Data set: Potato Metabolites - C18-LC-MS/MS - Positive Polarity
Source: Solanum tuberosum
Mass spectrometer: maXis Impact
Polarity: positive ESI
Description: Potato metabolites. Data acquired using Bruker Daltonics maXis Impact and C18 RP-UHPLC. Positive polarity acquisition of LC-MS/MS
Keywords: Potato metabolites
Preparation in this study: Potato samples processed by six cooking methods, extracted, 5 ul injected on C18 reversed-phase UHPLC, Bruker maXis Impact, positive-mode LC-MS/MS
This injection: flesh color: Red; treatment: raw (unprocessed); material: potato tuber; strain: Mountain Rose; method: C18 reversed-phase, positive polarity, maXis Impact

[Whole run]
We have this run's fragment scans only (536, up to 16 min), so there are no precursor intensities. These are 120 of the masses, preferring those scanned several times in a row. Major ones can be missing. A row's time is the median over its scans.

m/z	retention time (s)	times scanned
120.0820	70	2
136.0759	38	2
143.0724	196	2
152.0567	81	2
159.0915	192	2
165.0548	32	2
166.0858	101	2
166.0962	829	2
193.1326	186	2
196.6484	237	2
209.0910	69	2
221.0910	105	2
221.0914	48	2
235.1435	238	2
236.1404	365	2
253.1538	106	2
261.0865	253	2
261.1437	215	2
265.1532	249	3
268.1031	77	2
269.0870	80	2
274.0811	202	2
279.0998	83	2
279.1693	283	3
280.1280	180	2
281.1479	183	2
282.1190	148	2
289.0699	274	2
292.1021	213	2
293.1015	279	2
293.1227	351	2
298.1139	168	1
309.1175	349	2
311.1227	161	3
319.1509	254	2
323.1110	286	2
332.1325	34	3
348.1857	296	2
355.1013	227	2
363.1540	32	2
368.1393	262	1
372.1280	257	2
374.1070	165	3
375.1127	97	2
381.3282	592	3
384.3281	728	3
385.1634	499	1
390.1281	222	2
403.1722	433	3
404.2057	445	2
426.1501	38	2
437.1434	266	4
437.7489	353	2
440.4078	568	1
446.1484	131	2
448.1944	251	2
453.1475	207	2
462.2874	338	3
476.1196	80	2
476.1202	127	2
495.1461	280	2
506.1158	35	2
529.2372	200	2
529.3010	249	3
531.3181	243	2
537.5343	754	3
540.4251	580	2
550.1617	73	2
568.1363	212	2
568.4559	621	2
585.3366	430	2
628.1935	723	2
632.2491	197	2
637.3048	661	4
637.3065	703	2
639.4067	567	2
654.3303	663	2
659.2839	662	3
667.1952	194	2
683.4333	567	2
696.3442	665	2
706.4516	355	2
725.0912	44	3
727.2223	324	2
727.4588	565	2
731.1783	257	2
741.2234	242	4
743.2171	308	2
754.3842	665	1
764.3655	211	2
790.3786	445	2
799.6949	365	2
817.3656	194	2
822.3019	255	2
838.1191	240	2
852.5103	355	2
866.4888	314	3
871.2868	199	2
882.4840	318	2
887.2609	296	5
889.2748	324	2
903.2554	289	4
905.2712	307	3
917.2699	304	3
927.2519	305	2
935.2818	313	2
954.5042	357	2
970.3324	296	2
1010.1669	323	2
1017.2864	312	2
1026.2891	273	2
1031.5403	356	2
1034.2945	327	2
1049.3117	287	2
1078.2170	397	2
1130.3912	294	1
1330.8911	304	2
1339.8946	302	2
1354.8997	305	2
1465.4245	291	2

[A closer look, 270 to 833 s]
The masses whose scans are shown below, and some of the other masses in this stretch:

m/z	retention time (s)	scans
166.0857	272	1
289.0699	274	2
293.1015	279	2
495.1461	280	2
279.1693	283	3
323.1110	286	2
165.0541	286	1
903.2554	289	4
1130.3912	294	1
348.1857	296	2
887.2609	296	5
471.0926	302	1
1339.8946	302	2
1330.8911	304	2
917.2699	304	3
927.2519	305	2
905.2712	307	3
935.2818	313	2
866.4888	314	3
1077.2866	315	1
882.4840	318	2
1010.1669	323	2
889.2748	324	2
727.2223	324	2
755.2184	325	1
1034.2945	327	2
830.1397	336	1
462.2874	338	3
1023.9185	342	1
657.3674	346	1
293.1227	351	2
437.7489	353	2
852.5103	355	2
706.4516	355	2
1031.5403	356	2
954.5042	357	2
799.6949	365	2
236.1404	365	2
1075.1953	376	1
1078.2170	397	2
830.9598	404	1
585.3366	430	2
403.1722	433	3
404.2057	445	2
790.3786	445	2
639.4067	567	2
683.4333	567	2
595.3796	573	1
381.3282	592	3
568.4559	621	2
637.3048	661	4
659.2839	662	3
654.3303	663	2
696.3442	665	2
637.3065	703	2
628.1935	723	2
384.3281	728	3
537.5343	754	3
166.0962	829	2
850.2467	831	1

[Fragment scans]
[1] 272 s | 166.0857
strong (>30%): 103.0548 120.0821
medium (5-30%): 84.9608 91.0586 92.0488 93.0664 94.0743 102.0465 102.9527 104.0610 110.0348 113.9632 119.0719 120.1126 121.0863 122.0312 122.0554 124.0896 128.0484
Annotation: Low-mass fragments fit 103.0548 C8H7+, 92.0488 C6H6N+.

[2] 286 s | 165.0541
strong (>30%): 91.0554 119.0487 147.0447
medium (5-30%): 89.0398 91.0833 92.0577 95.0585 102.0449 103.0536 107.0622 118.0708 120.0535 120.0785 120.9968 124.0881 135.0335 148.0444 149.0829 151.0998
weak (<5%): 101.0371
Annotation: Best ion formula, uncertain: C9H9O3+. The call may need more than this one scan.

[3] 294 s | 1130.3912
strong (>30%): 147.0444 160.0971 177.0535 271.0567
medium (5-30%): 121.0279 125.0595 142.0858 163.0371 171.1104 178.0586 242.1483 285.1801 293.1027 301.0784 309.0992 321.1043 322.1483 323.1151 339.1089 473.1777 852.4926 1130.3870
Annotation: Low-mass fragments fit 160.0971 C7H14NO3+.

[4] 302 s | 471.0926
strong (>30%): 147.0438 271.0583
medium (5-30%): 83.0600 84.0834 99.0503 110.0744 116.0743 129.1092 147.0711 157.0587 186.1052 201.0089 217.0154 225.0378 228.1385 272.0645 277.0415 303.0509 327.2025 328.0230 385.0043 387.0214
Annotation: Low-mass fragments fit 83.0600 C4H7N2+.

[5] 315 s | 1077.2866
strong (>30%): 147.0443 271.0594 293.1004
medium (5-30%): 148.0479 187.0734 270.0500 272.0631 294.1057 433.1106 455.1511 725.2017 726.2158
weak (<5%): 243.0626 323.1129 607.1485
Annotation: Best ion formula, uncertain: C52H53O25+. This ion alone may not settle the call.
Peak assignments:
  m/z 607.1485 C24H31O18+
  m/z 455.1511 C28H23O6+
  m/z 433.1106 C21H21O10+
  m/z 323.1129 C16H19O7+
  m/z 293.1004 C15H17O6+
  m/z 271.0594 C15H11O5+
  m/z 147.0443 C9H7O2+

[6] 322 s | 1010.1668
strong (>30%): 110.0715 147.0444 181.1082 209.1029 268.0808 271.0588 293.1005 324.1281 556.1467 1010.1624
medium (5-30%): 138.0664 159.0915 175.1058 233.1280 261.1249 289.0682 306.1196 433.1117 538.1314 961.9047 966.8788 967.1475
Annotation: Low-mass fragments fit 159.0915 C10H11N2+. Commonly read as 159.0915 (tryptophan immonium), though other structures fit.

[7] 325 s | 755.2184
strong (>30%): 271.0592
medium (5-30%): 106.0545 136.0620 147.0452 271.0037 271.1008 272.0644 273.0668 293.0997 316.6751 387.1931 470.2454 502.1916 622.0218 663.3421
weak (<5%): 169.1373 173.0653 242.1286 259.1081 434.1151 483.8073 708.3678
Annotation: Best ion formula, uncertain: C37H39O17+.
Peak assignments:
  m/z 387.1931 C26H27O3+
  m/z 293.0997 C15H17O6+
  m/z 271.1008 C9H19O9+
  m/z 271.0592 C15H11O5+

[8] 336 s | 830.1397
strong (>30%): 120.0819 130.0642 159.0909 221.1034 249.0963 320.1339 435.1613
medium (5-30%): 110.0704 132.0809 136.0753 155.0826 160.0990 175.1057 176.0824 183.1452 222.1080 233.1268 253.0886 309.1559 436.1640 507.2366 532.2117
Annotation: Low-mass fragments fit 159.0909 C10H11N2+, 132.0809 C9H10N+, 130.0642 C9H8N+, 110.0704 C5H8N3+. Commonly read as 159.0909 (tryptophan immonium), 130.0642 (indole methylene), 110.0704 (histidine immonium), though other structures fit.

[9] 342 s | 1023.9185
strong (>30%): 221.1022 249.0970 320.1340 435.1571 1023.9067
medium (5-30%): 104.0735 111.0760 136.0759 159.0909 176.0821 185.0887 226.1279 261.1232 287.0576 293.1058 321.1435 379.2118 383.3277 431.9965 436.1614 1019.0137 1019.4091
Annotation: Low-mass fragments fit 159.0909 C10H11N2+, 136.0759 C8H10NO+. Commonly read as 159.0909 (tryptophan immonium), 136.0759 (tyrosine immonium), though other structures fit.

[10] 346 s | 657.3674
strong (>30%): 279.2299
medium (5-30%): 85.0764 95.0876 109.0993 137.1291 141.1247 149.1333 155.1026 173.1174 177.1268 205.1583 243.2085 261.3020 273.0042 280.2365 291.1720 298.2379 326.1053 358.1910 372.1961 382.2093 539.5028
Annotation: Low-mass fragments fit 149.1333 C11H17+, 85.0764 C4H9N2+.

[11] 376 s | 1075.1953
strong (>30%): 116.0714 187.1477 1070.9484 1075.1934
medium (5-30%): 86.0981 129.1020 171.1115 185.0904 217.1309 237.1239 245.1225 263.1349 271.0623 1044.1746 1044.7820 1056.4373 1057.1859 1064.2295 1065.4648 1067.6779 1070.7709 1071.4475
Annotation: Neutral losses: H2O to 1057.1859. Low-mass fragments fit 116.0714 C5H10NO2+.

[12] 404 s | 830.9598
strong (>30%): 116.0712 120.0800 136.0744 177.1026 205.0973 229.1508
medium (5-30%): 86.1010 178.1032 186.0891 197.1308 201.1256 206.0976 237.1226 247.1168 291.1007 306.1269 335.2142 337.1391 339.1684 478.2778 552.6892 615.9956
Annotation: Low-mass fragments fit 120.0800 C8H10N+, 116.0712 C5H10NO2+. Commonly read as 120.0800 (phenylalanine immonium), though other structures fit.

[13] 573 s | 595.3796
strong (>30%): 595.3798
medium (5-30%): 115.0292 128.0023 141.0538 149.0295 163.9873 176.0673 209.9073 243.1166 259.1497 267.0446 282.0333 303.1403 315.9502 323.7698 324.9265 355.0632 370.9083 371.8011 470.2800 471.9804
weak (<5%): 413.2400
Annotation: Best ion formula, uncertain: C31H56NaO9+. This ion alone may not settle the call.

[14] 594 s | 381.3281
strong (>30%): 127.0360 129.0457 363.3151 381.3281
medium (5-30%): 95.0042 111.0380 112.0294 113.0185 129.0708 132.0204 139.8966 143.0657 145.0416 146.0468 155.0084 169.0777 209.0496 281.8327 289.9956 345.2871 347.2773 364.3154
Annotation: Low-mass fragments fit 129.0708 C10H9+.

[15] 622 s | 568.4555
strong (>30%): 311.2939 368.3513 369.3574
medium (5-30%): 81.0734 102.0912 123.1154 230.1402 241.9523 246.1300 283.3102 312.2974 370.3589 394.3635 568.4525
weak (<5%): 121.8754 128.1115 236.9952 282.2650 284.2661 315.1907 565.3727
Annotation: C33H62NO6+; most likely C33H61NO6 as [M+H]+. No structure assigned. This scan alone may not settle the call.
Peak assignments:
  m/z 568.4525 C33H62NO6+ (precursor)
  m/z 368.3513 C23H46NO2+
  m/z 311.2939 C20H39O2+
  m/z 102.0912 C5H12NO+
Possible structures for C33H61NO6 [M+H]+ (probability):
  CCCCCCCCCCCCCCCCCC(=O)OCCN1C(C)(C)CC(OC(=O)CCC(=O)O)CC1(C)C (in silico) (18%)
  other (82%)

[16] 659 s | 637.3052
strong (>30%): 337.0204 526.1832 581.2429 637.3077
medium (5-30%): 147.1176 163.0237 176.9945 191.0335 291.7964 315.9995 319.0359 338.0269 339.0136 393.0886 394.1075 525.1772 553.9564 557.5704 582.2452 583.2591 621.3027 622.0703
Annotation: Best ion formula, uncertain: C23H46N6NaO13+. This scan alone may not settle the call.

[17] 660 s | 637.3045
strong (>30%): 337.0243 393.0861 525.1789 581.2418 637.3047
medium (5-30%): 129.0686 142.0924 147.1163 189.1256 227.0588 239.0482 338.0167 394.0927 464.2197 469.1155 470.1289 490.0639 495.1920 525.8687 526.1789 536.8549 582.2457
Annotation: Best ion formula, uncertain: C23H46N6NaO13+. This scan alone may not settle the call.
Peak assignments:
  m/z 637.3047 C23H46N6NaO13+ (precursor)
  m/z 581.2418 C19H38N6NaO13+ (C4H8 lost)
  m/z 525.1789 C15H30N6NaO13+
  m/z 469.1155 C11H22N6NaO13+
  m/z 189.1256 C11H18NaO+
  m/z 147.1163 C11H15+

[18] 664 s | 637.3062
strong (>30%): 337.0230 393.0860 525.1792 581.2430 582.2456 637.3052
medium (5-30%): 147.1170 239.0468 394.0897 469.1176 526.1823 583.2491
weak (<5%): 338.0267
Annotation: Best ion formula, uncertain: C33H51O8P2+.
Peak assignments:
  m/z 637.3052 C33H51O8P2+ (precursor)
  m/z 581.2430 C29H43O8P2+ (C4H8 lost)
  m/z 525.1792 C25H35O8P2+
  m/z 469.1176 C21H27O8P2+
  m/z 393.0860 C15H23O8P2+
  m/z 337.0230 C11H15O8P2+
  m/z 239.0468 C11H12O4P+
  m/z 147.1170 C11H15+
Possible structures for C33H50O8P2 [M+H]+ (probability):
  CC(C)(C)c1ccc(OP2(=O)OCC3(CO2)COP(=O)(Oc2ccc(C(C)(C)C)cc2C(C)(C)C)OC3)c(C(C)(C)C)c1 (47%)
  other (53%)

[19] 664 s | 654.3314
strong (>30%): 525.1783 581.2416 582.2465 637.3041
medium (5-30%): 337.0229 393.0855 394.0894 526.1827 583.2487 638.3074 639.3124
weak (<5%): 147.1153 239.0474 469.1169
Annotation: Best ion formula, uncertain: C33H54NO8P2+. The call may need more than this one scan.
Peak assignments:
  m/z 637.3041 C33H51O8P2+ (NH3 lost)
  m/z 581.2416 C29H43O8P2+ (C4H11N lost)
  m/z 525.1783 C25H35O8P2+
  m/z 469.1169 C21H27O8P2+
  m/z 393.0855 C15H23O8P2+
  m/z 337.0229 C11H15O8P2+
Possible structures for C33H50O8P2 [M+NH4]+ (probability):
  CC(C)(C)c1ccc(OP2(=O)OCC3(CO2)COP(=O)(Oc2ccc(C(C)(C)C)cc2C(C)(C)C)OC3)c(C(C)(C)C)c1 (30%)
  other (70%)

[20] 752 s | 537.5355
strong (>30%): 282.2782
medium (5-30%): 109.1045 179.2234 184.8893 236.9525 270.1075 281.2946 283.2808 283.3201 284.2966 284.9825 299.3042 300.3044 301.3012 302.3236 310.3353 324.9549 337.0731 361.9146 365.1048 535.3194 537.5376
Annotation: Best ion formula, uncertain: C34H69N2O2+.
Peak assignments:
  m/z 537.5376 C34H69N2O2+ (precursor)
  m/z 299.3042 C18H39N2O+
  m/z 282.2782 C18H36NO+
  m/z 281.2946 C18H37N2+
Possible structures for C34H68N2O2 [M+H]+ (probability):
  N-[2-(hexadecanoylamino)ethyl]hexadecanamide, CCCCCCCCCCCCCCCC(=O)NCCNC(=O)CCCCCCCCCCCCCCC (39%)
  other (61%)

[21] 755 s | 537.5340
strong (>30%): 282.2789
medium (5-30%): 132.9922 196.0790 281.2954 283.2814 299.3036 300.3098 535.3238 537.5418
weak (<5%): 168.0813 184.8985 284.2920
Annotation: C34H69N2O2+; most likely C34H68N2O2 as [M+H]+. No structure assigned. This scan alone may not settle the call.
Peak assignments:
  m/z 299.3036 C18H39N2O+
  m/z 282.2789 C18H36NO+
  m/z 281.2954 C18H37N2+
Possible structures for C34H68N2O2 [M+H]+ (probability):
  N-[2-(hexadecanoylamino)ethyl]hexadecanamide, CCCCCCCCCCCCCCCC(=O)NCCNC(=O)CCCCCCCCCCCCCCC (18%)
  2-hexyl-N-[2-(2-hexyldecanoylamino)ethyl]decanamide, CCCCCCCCC(CCCCCC)C(=O)NCCNC(=O)C(CCCCCC)CCCCCCCC (3%)
  other (79%)

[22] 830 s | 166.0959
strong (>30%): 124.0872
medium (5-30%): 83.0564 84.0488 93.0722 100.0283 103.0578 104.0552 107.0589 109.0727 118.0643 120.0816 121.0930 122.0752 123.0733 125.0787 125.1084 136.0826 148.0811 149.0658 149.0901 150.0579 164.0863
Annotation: Low-mass fragments fit 118.0643 C8H8N+.

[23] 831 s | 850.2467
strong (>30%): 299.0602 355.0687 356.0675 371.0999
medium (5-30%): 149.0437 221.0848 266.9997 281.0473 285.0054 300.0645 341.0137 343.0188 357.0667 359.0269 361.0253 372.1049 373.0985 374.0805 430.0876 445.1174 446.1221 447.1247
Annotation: Reads as siloxane background ion.

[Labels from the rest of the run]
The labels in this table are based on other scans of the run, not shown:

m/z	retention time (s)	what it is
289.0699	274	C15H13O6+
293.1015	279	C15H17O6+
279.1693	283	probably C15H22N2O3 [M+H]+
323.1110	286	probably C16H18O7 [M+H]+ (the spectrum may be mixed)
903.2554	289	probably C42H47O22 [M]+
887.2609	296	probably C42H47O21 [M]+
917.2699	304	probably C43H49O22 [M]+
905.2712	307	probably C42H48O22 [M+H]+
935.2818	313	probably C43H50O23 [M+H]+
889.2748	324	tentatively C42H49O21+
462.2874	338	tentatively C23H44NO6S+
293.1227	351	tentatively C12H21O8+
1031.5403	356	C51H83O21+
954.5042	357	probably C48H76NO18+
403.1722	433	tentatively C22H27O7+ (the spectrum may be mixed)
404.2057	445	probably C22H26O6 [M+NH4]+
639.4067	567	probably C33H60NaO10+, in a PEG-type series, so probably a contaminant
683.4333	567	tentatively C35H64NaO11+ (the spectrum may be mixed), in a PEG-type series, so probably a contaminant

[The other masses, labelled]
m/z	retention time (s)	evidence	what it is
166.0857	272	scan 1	not assigned
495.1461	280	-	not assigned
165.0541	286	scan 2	tentatively C9H9O3+
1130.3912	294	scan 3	not assigned
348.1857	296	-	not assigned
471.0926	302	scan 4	not assigned
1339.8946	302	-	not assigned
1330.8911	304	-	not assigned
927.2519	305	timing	probably [M+Na]+ of the molecule that gives 905.2712 (C42H48O22)
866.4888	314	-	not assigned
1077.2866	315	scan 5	tentatively C52H53O25+
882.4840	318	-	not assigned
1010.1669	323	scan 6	not assigned
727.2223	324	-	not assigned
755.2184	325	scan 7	tentatively C37H39O17+
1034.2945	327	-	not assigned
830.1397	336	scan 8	not assigned
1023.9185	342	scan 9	not assigned
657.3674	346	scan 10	not assigned
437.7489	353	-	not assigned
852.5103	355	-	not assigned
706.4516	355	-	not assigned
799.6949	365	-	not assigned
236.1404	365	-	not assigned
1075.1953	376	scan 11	not assigned
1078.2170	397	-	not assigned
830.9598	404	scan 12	not assigned
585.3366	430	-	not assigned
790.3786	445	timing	probably [2M+NH4]+ of the molecule that gives 404.2057 (C22H26O6)
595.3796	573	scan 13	tentatively C31H56NaO9+, in a PEG-type series, so probably a contaminant
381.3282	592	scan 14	not assigned
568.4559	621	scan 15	probably C33H61NO6 [M+H]+
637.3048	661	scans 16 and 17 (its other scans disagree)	tentatively C23H46N6NaO13+
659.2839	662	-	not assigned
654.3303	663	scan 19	tentatively C33H54NO8P2+
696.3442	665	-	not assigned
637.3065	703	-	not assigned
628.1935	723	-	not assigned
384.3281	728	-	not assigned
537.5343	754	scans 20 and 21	probably C34H68N2O2 [M+H]+
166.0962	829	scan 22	not assigned
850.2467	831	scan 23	probably a siloxane background ion

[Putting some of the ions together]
- At 307 s, 2 masses probably come from one molecule, C42H48O22: 905.2712 [M+H]+ and 927.2519 [M+Na]+.
- At 445 s, 2 masses probably come from one molecule, C22H26O6: 404.2057 [M+NH4]+ and 790.3786 [2M+NH4]+.